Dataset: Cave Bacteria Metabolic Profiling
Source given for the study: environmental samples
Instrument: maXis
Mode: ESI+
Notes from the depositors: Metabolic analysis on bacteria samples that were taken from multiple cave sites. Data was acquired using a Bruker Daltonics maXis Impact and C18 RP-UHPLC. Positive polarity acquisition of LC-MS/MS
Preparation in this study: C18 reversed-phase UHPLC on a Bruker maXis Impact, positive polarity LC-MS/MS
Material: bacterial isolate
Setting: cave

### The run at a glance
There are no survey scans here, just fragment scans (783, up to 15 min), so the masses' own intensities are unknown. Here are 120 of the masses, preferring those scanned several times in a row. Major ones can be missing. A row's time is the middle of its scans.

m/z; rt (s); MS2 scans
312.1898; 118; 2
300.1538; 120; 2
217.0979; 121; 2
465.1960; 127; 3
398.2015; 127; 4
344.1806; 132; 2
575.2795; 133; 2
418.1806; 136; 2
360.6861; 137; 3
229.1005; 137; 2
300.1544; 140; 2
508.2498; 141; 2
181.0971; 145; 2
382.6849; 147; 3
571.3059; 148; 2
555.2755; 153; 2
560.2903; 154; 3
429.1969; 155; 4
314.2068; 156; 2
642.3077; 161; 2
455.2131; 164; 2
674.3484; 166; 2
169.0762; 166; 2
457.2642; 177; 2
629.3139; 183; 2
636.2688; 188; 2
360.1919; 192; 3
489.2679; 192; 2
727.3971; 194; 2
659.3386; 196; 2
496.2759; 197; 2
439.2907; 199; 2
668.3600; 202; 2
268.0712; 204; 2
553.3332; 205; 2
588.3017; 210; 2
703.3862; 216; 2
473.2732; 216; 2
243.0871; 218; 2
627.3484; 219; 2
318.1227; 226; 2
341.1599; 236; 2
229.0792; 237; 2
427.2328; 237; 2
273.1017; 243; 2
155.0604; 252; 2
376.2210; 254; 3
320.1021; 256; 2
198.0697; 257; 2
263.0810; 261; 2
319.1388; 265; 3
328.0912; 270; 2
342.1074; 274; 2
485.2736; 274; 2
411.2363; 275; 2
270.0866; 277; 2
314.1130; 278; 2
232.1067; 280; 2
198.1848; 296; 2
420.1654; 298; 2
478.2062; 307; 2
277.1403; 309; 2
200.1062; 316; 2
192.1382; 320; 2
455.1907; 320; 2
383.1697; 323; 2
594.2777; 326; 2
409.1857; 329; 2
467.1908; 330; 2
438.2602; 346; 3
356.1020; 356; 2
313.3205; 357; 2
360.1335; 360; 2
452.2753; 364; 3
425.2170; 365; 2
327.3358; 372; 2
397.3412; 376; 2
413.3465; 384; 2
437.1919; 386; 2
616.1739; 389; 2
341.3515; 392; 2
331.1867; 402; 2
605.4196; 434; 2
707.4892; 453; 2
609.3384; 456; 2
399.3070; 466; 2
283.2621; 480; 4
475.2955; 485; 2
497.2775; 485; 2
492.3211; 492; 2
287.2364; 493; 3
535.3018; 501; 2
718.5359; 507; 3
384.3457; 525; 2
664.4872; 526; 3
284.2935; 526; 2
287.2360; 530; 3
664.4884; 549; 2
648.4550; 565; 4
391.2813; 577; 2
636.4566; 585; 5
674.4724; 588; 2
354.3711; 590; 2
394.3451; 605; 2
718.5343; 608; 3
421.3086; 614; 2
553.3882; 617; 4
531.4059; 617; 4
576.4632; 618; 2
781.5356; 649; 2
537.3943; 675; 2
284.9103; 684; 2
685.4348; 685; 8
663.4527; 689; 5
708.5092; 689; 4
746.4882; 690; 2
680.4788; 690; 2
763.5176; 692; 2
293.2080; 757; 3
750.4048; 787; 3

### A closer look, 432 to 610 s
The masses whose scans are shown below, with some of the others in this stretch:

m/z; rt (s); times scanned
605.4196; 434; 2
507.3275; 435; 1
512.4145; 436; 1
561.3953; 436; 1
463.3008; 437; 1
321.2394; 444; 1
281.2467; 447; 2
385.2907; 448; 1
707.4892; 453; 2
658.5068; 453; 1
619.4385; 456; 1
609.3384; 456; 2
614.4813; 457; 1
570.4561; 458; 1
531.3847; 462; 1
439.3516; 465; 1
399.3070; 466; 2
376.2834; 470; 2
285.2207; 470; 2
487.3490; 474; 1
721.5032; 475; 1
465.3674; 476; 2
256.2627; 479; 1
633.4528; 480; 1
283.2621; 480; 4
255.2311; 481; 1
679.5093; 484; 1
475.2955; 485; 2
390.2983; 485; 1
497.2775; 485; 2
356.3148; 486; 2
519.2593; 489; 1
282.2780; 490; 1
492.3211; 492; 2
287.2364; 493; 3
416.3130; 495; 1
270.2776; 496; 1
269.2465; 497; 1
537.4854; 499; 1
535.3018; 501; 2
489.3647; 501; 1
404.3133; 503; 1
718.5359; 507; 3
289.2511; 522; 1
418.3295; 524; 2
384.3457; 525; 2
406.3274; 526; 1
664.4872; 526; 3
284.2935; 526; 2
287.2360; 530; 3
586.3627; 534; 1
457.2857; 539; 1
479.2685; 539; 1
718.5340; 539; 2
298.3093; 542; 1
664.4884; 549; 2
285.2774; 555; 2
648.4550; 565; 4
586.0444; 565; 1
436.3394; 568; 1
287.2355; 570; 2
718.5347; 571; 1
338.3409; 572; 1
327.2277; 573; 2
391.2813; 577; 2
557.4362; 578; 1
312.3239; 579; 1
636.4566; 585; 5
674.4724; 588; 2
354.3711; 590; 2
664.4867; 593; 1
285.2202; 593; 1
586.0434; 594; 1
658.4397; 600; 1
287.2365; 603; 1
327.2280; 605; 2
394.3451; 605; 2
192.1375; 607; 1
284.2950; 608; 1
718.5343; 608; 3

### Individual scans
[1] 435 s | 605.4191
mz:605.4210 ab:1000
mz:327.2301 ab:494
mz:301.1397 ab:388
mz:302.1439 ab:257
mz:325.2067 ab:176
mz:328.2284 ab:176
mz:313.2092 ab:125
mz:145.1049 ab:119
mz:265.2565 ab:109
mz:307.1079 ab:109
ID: Tentative composition C30H62NaO10+. Another ion of the same compound would help confirm this.

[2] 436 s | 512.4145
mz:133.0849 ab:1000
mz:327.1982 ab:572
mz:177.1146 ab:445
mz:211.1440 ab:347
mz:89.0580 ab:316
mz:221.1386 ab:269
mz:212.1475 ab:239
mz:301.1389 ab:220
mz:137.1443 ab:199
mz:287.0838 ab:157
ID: Tentative composition C26H58NO8+.

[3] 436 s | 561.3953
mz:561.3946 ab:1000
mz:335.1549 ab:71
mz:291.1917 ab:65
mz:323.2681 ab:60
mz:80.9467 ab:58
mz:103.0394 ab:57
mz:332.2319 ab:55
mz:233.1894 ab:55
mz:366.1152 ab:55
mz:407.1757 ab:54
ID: Tentative composition C28H58NaO9+. Another ion of the same compound would help confirm this.

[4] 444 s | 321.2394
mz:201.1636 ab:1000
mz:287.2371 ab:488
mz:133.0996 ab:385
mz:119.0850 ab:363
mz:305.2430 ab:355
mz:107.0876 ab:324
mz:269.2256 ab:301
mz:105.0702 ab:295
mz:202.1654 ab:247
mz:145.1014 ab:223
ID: Tentative composition C20H33O3+.

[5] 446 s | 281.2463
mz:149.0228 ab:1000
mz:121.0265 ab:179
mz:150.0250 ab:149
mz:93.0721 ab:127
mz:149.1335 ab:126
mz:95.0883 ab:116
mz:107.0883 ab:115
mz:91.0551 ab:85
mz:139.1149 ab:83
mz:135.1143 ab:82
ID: Tentative composition C18H33O2+. This scan alone may not settle the call. Much of the strong signal is not assigned to this ion.

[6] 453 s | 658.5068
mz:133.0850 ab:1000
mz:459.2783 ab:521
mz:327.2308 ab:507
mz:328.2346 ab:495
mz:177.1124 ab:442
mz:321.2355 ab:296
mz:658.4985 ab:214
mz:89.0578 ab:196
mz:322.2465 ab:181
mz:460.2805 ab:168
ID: Tentative composition C33H72NO11+.
Assigned peaks: 459.2783 C20H43O11+; 327.2308 C22H31O2+; 177.1124 C8H17O4+; 133.0850 C6H13O3+
Structure candidates for C33H68O11 [M+NH4]+, most likely first: 0.19 C13-Alcohol-10-ethoxylate, CCCCCCCCCCCCCOCCOCCOCCOCCOCCOCCOCCOCCOCCOCCO; 0.81 not listed

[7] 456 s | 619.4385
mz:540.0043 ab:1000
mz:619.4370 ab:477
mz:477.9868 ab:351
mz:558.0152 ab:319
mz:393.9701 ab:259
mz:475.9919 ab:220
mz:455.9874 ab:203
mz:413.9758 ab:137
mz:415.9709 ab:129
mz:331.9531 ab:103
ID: Tentative composition C31H64NaO10+. Another ion of the same compound would help confirm this. Much of the strong signal is not assigned to this ion.

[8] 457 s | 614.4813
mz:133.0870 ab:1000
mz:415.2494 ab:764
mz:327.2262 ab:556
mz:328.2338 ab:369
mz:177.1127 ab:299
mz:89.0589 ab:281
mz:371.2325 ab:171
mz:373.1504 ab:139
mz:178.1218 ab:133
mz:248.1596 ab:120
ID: Tentative composition C31H68NO10+. This scan alone may not settle the call.
Assigned peaks: 415.2494 C18H39O10+; 178.1218 C11H16NO+; 177.1127 C8H17O4+; 133.0870 C6H13O3+; 89.0589 C4H9O2+
Structure candidates for C31H64O10 [M+NH4]+, most likely first: 0.19 CCCCCCCCCCCCCOCCOCCOCCOCCOCCOCCOCCOCCOCCO; 0.03 CC(C)CCCCCCCCCCOCCOCCOCCOCCOCCOCCOCCOCCOCCO; 0.78 not listed

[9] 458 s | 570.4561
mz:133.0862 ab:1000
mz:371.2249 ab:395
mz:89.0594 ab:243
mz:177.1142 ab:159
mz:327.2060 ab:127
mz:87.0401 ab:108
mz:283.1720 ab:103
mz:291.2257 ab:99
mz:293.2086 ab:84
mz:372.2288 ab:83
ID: Likely formula C29H60O9 ([M+NH4]+, ion C29H64NO9+). Likely class: Organooxygen compounds. This scan alone may not settle the call.
Assigned peaks: 371.2249 C16H35O9+; 293.2086 C18H29O3+; 133.0862 C6H13O3+; 89.0594 C4H9O2+
Structure candidates for C29H60O9 [M+NH4]+, most likely first: 0.22 CCCCCCCCCCCC(C)OCCOCCOCCOCCOCCOCCOCCOCCO; 0.15 CCCCCCCCCCCCCOCCOCCOCCOCCOCCOCCOCCOCCO; 0.63 not listed

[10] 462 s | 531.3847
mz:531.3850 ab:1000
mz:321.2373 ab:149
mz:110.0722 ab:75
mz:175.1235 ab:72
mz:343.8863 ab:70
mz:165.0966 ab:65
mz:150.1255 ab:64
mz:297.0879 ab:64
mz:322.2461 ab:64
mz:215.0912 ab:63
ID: Tentative composition C27H56NaO8+. Another ion of the same compound would help confirm this.

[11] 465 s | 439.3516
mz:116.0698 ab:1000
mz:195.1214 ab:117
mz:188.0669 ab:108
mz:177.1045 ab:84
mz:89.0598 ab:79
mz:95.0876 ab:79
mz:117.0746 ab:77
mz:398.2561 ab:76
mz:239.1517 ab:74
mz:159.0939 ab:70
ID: Tentative composition C25H47N2O4+.
Assigned peaks: 177.1045 C10H13N2O+; 116.0698 C5H10NO2+

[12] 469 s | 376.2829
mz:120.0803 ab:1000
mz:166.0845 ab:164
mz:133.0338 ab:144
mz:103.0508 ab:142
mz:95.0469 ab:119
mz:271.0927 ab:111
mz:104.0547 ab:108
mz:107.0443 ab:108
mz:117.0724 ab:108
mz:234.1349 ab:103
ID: [M+H]+ of C23H37NO3; a weak lead is N-Tetradecanoylphenylalanine, CCCCCCCCCCCCCC(=O)NC(Cc1ccccc1)C(=O)O or something close to it. Likely class: Carboxylic acids and derivatives.
Assigned peaks: 166.0845 C9H12NO2+; 120.0803 C8H10N+
Structure candidates for C23H37NO3 [M+H]+, most likely first: 0.41 N-Tetradecanoylphenylalanine, CCCCCCCCCCCCCC(=O)NC(Cc1ccccc1)C(=O)O; 0.59 not listed

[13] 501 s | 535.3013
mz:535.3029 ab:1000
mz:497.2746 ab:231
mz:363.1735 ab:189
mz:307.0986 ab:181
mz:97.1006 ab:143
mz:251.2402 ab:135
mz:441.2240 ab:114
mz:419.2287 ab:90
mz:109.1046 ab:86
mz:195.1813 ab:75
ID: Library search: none. No formula scored well. Small ions: 97.1006 C7H13+.

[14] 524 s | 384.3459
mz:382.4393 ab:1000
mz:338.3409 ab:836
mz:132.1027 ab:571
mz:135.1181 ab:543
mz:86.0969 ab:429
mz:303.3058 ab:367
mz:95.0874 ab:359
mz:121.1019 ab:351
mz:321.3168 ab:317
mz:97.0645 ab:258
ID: Ion formula C23H46NO3+; adduct and structure open.
Assigned peaks: 338.3409 C22H44NO+ (CH2O2 lost); 321.3168 C22H41O+ (CH5NO2 lost); 303.3058 C22H39+; 135.1181 C10H15+; 132.1027 C6H14NO2+; 121.1019 C9H13+; 97.0645 C6H9O+; 95.0874 C7H11+; 86.0969 C5H12N+

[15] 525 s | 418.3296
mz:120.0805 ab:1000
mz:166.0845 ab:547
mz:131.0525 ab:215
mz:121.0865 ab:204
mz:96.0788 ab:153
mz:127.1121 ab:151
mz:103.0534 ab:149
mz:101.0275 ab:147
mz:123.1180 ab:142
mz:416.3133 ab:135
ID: Likely formula C26H43NO3 ([M+H]+, ion C26H44NO3+). Likely class: Carboxylic acids and derivatives.
Assigned peaks: 166.0845 C9H12NO2+; 127.1121 C8H15O+; 123.1180 C9H15+; 120.0805 C8H10N+; 103.0534 C8H7+

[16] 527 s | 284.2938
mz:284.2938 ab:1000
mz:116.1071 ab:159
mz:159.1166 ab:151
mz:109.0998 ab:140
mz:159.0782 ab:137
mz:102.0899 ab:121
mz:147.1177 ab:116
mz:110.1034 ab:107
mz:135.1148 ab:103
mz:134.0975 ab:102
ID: Tentative composition C18H38NO+. This scan alone may not settle the call.

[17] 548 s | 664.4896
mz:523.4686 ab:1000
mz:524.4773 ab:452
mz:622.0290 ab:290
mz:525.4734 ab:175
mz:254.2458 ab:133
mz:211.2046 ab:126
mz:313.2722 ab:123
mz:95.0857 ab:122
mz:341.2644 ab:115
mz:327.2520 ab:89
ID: Level 3: PE 30:0 | C35H70NO8P | [M+H]+. Only the total of carbons and double bonds is known.
Assigned peaks: 523.4686 C33H63O4+; 327.2520 C19H35O4+; 313.2722 C19H37O3+; 254.2458 C16H32NO+; 211.2046 C14H27O+; 95.0857 C7H11+

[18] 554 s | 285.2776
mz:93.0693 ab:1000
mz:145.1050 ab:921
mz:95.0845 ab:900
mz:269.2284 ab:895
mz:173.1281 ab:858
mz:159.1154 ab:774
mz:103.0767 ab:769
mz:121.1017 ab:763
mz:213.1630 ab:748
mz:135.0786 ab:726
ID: Tentative composition C18H37O2+. This scan alone may not settle the call. Much of the strong signal is not assigned to this ion.

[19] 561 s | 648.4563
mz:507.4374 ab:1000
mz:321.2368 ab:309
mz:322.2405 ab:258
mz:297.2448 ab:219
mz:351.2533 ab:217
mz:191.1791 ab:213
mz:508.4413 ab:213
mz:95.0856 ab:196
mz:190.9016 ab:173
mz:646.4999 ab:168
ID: Lipid: PE 29:1 (C34H66NO8P, [M+H]+).
Assigned peaks: 507.4374 C32H59O4+; 351.2533 C21H35O4+; 322.2405 C19H32NO3+; 297.2448 C18H33O3+; 191.1791 C14H23+; 95.0856 C7H11+

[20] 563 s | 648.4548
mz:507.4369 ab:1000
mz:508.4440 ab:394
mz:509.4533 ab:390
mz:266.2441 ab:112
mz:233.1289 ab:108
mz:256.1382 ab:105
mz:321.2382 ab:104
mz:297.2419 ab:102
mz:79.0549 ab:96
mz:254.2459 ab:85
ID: Probably PE 29:1, C34H66NO8P, as [M+H]+.
Assigned peaks: 508.4440 C28H63NO4P+; 297.2419 C18H33O3+; 254.2459 C16H32NO+; 233.1289 C11H22O3P+; 79.0549 C6H7+

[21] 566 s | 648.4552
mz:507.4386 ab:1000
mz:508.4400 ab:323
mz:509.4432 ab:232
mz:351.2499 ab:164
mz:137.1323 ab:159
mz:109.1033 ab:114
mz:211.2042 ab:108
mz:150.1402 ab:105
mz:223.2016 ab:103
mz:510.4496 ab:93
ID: Likely formula C34H66NO8P ([M+H]+, ion C34H67NO8P+). Likely class: Glycerophospholipids.
Assigned peaks: 507.4386 C32H59O4+; 351.2499 C21H35O4+; 211.2042 C14H27O+; 137.1323 C10H17+

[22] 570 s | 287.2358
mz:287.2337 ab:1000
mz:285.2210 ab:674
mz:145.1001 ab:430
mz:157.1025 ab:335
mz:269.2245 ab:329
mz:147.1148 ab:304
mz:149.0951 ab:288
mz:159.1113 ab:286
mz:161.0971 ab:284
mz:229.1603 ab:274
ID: Ion formula C20H31O+; adduct and structure open.

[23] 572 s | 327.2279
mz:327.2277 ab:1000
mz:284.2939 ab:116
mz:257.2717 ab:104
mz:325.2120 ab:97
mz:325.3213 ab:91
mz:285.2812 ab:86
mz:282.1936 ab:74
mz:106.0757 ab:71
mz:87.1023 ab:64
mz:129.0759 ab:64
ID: Ion formula C20H32NaO2+; adduct and structure open. Another ion of the same compound would help confirm this.

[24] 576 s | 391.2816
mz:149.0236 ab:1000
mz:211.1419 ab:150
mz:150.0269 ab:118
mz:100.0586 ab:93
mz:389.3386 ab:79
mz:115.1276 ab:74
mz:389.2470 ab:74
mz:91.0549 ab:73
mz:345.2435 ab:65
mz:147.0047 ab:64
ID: [M+H]+ of C24H38O4; a weak lead is Dioctyl Phthalate, CCCCCCCCOC(=O)c1ccccc1C(=O)OCCCCCCCC or something close to it. Likely class: Benzene and substituted derivatives.
Assigned peaks: 345.2435 C22H33O3+ (C2H6O lost); 149.0236 C8H5O3+; 91.0549 C7H7+

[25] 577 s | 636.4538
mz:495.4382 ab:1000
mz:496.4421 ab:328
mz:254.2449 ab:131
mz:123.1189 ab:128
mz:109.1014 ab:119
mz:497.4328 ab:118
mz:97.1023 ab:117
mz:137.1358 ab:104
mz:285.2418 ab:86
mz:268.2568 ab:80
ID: Probably PE 28:0, C33H66NO8P, as [M+H]+.
Assigned peaks: 495.4382 C31H59O4+; 285.2418 C17H33O3+; 109.1014 C8H13+; 97.1023 C7H13+

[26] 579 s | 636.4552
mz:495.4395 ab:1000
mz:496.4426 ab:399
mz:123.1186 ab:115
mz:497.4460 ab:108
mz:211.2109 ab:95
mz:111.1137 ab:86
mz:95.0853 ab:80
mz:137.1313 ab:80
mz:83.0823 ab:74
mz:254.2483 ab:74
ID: Tentative composition C33H67NO8P+. Likely class: Glycerophospholipids.
Assigned peaks: 495.4395 C31H59O4+; 254.2483 C16H32NO+; 137.1313 C10H17+; 123.1186 C9H15+; 95.0853 C7H11+

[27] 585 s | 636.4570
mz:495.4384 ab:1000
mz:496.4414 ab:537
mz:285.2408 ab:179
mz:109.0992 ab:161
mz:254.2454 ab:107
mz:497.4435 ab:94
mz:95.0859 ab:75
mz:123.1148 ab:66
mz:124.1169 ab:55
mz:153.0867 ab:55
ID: phosphatidylethanolamine; PE 28:0; C33H66NO8P; [M+H]+. Only the total of carbons and double bonds is known.
Assigned peaks: 495.4384 C31H59O4+; 285.2408 C17H33O3+; 254.2454 C16H32NO+; 95.0859 C7H11+

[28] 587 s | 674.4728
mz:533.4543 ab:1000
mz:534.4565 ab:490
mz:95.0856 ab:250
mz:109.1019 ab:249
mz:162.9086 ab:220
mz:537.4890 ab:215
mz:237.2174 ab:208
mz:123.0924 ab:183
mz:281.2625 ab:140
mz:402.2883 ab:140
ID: Fragments are those of a phosphatidylethanolamine. Mass fits PE 31:2, C36H68NO8P, as [M+H]+.
Assigned peaks: 537.4890 C34H65O4+; 533.4543 C34H61O4+; 109.1019 C8H13+; 95.0856 C7H11+

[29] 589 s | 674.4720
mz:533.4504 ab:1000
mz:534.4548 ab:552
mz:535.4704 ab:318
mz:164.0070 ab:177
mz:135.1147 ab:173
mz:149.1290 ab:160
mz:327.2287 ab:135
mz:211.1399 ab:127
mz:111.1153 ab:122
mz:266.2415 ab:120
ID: Fragments are those of a phosphatidylethanolamine. Mass fits PE 31:2, C36H68NO8P, as [M+H]+.
Assigned peaks: 534.4548 C33H60NO4+; 111.1153 C8H15+

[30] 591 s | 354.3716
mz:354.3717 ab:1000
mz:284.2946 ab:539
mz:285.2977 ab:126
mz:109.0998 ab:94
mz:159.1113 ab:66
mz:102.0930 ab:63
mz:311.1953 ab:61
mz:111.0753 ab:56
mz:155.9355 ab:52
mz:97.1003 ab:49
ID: Likely formula C23H47NO ([M+H]+, ion C23H48NO+).
Assigned peaks: 354.3717 precursor; 284.2946 C18H38NO+ (C5H10 lost); 109.0998 C8H13+; 102.0930 C5H12NO+; 97.1003 C7H13+
Structure candidates for C23H47NO [M+H]+, most likely first: 0.07 amylamine-C18:0, CCCCCCCCCCCCCCCCCC(=O)NCCCCC; 0.06 N-(3-methylbutyl)octadecanamide, CCCCCCCCCCCCCCCCCC(=O)NCCC(C)C; 0.87 not listed

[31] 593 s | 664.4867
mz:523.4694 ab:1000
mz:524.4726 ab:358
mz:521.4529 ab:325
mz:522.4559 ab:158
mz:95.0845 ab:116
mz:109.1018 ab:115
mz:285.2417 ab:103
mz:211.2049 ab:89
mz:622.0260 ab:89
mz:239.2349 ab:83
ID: Ion formula C35H71NO8P+; adduct and structure open. Likely class: Glycerophospholipids.
Assigned peaks: 523.4694 C33H63O4+; 285.2417 C17H33O3+; 239.2349 C16H31O+; 211.2049 C14H27O+; 109.1018 C8H13+; 95.0845 C7H11+

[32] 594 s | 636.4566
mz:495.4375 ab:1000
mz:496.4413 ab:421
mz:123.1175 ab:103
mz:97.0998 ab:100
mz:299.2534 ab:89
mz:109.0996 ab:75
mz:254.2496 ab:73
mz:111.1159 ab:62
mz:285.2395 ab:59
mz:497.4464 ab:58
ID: Level 3: PE 28:0 | C33H66NO8P | [M+H]+. Sum composition; the individual chains are not resolved.
Assigned peaks: 495.4375 C31H59O4+; 285.2395 C17H33O3+; 254.2496 C16H32NO+; 123.1175 C9H15+; 111.1159 C8H15+; 109.0996 C8H13+; 97.0998 C7H13+

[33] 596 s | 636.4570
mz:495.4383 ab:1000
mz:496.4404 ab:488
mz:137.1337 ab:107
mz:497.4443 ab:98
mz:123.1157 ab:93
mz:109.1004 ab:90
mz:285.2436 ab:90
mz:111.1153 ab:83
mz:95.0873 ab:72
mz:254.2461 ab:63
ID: Level 3: PE 28:0 | C33H66NO8P | [M+H]+.
Assigned peaks: 495.4383 C31H59O4+; 285.2436 C17H33O3+; 254.2461 C16H32NO+; 137.1337 C10H17+; 123.1157 C9H15+; 111.1153 C8H15+; 109.1004 C8H13+; 95.0873 C7H11+

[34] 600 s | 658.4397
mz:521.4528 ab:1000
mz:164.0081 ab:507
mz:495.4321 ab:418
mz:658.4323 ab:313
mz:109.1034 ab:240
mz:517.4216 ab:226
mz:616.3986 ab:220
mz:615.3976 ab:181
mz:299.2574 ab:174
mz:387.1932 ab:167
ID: Tentatively the lipid PE 28:0 (C33H66NO8P, [M+Na]+). Another ion of the same compound would help confirm this.
Assigned peaks: 616.3986 C30H60NNaO8P+ (C3H6 lost); 615.3976 C31H61NaO8P+ (C2H5N lost); 521.4528 C31H62NaO4+; 517.4216 C31H58NaO4+; 387.1932 C17H33NaO6P+; 299.2574 C18H35O3+; 164.0081 C2H8NNaO4P+

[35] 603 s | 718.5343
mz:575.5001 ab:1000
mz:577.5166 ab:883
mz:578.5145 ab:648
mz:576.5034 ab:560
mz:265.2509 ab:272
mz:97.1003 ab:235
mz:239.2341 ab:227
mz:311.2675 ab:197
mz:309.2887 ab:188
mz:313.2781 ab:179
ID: phosphatidylethanolamine; PE 34:1; C39H76NO8P; [M+H]+.
Assigned peaks: 578.5145 C36H68NO4+; 577.5166 C37H69O4+; 265.2509 C18H33O+; 97.1003 C7H13+

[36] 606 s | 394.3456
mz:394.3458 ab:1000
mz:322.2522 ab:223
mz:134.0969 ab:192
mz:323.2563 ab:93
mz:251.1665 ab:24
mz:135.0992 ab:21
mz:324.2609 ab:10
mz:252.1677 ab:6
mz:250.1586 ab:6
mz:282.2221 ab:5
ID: [M+H]+ of C28H43N; best candidate, uncertain: DODPA, CC(C)(C)CC(C)(C)c1ccc(Nc2ccc(C(C)(C)CC(C)(C)C)cc2)cc1. Likely class: Benzene and substituted derivatives.
Assigned peaks: 394.3458 precursor; 322.2522 C23H32N+ (C5H12 lost); 134.0969 C9H12N+
Structure candidates for C28H43N [M+H]+, most likely first: 0.70 DODPA, CC(C)(C)CC(C)(C)c1ccc(Nc2ccc(C(C)(C)CC(C)(C)C)cc2)cc1; 0.12 CCCCCC(C)(C)c1ccc(Nc2ccc(C(C)(C)CCCCC)cc2)cc1; 0.04 CCC(C)(C)C(C)(C)c1ccc(Nc2ccc(C(C)(C)C(C)(C)CC)cc2)cc1; 0.14 not listed

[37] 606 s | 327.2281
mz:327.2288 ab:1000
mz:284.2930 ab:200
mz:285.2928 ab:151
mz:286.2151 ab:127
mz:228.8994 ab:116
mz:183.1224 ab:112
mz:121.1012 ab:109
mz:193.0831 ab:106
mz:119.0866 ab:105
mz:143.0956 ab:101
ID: Tentative composition C20H32NaO2+. Another ion of the same compound would help confirm this.

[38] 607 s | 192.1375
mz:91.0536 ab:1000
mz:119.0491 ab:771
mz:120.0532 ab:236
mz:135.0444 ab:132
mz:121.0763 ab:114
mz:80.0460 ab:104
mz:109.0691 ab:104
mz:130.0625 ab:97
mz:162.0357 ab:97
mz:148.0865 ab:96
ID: Ion formula C12H18NO+; adduct and structure open.
Assigned peaks: 119.0491 C8H7O+ (C4H11N lost); 91.0536 C7H7+

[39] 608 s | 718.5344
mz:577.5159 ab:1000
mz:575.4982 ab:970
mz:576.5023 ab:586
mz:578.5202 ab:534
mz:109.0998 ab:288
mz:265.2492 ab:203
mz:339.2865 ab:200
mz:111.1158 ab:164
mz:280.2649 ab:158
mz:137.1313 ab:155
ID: PE 34:1, C39H76NO8P, [M+H]+; phosphatidylethanolamine by its class-specific fragments.
Assigned peaks: 577.5159 C37H69O4+; 576.5023 C36H66NO4+; 339.2865 C21H39O3+; 280.2649 C18H34NO+; 137.1313 C10H17+; 111.1158 C8H15+; 109.0998 C8H13+

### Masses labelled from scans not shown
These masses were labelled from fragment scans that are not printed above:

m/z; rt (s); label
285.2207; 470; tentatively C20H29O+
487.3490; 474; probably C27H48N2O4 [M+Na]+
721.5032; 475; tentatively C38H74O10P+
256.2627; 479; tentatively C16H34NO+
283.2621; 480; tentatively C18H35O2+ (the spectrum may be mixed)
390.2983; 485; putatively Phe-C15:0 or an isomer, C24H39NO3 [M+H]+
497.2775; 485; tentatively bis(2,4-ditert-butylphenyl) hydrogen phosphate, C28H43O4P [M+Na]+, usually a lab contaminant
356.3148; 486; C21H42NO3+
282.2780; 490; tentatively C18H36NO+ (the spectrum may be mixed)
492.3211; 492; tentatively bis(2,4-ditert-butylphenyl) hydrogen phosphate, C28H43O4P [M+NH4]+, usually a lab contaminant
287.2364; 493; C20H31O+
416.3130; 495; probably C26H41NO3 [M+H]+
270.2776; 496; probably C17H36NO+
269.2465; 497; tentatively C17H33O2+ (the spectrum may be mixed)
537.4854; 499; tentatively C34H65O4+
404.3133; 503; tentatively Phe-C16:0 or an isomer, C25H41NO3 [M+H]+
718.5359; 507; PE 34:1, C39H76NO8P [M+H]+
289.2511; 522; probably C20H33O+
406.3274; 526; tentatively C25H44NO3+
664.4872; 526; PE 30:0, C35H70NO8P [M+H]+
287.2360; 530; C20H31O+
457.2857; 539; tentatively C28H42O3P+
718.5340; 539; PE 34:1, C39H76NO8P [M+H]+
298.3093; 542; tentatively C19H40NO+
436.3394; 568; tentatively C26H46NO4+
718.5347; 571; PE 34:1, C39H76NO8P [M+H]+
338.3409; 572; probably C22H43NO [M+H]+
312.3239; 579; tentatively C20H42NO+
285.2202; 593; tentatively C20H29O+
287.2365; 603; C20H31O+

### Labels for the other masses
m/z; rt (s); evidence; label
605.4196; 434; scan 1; tentatively C30H62NaO10+
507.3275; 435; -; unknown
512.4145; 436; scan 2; tentatively C26H58NO8+
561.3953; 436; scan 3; tentatively C28H58NaO9+
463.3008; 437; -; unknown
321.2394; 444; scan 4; tentatively C20H33O3+
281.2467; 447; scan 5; tentatively C18H33O2+ (the spectrum may be mixed)
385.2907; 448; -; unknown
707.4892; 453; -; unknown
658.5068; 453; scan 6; tentatively C33H72NO11+
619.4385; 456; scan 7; tentatively C31H64NaO10+ (the spectrum may be mixed)
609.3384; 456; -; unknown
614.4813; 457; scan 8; tentatively C31H68NO10+
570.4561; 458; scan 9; probably C29H60O9 [M+NH4]+
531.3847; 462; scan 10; tentatively C27H56NaO8+
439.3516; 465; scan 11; tentatively C25H47N2O4+
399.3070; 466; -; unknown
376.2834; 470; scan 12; tentatively N-Tetradecanoylphenylalanine or an isomer, C23H37NO3 [M+H]+
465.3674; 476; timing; probably [M+H]+ of the molecule that gives 487.3490 (C27H48N2O4)
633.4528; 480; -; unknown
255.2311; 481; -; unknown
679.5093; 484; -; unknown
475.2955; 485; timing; probably [M+H]+ of the molecule that gives 497.2775 (C28H43O4P), usually a lab contaminant
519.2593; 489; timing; probably [M+2Na-H]+ of the molecule that gives 492.3211 (C28H43O4P), usually a lab contaminant
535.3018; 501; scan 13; unknown
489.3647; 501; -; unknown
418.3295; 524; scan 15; probably C26H43NO3 [M+H]+
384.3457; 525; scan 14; C23H46NO3+
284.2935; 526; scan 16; tentatively C18H38NO+
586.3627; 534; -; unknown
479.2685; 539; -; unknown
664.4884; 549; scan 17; PE 30:0, C35H70NO8P [M+H]+
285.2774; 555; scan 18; tentatively C18H37O2+ (the spectrum may be mixed)
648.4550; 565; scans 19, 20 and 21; PE 29:1, C34H66NO8P [M+H]+
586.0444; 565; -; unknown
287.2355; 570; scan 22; probably C20H31O+
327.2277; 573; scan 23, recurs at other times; probably C20H32NaO2+ (perhaps background, or a peak's tail)
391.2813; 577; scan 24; tentatively Dioctyl Phthalate or an isomer, C24H38O4 [M+H]+, usually a lab contaminant
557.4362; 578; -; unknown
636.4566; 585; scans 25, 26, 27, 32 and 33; likely PE 28:0, C33H66NO8P [M+H]+
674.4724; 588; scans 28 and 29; PE 31:2, C36H68NO8P [M+H]+
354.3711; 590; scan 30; probably C23H47NO [M+H]+
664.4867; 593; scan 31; C35H71NO8P+
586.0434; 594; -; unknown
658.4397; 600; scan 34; tentatively PE 28:0, C33H66NO8P [M+Na]+
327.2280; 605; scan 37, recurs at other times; tentatively C20H32NaO2+ (perhaps background, or a peak's tail)
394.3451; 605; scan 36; tentatively DODPA, C28H43N [M+H]+, usually a lab contaminant
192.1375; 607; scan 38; C12H18NO+
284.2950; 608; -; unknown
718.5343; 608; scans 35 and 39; PE 34:1, C39H76NO8P [M+H]+

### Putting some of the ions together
- At 474 s, 2 masses probably come from one molecule, C27H48N2O4: 487.3490 [M+Na]+ and 465.3674 [M+H]+.
- At 485 s, 2 masses probably come from one molecule, tentatively bis(2,4-ditert-butylphenyl) hydrogen phosphate (C28H43O4P), usually a lab contaminant: 497.2775 [M+Na]+ and 475.2955 [M+H]+.
- At 492 s, 2 masses probably come from one molecule, tentatively bis(2,4-ditert-butylphenyl) hydrogen phosphate (C28H43O4P), usually a lab contaminant: 492.3211 [M+NH4]+ and 519.2593 [M+2Na-H]+.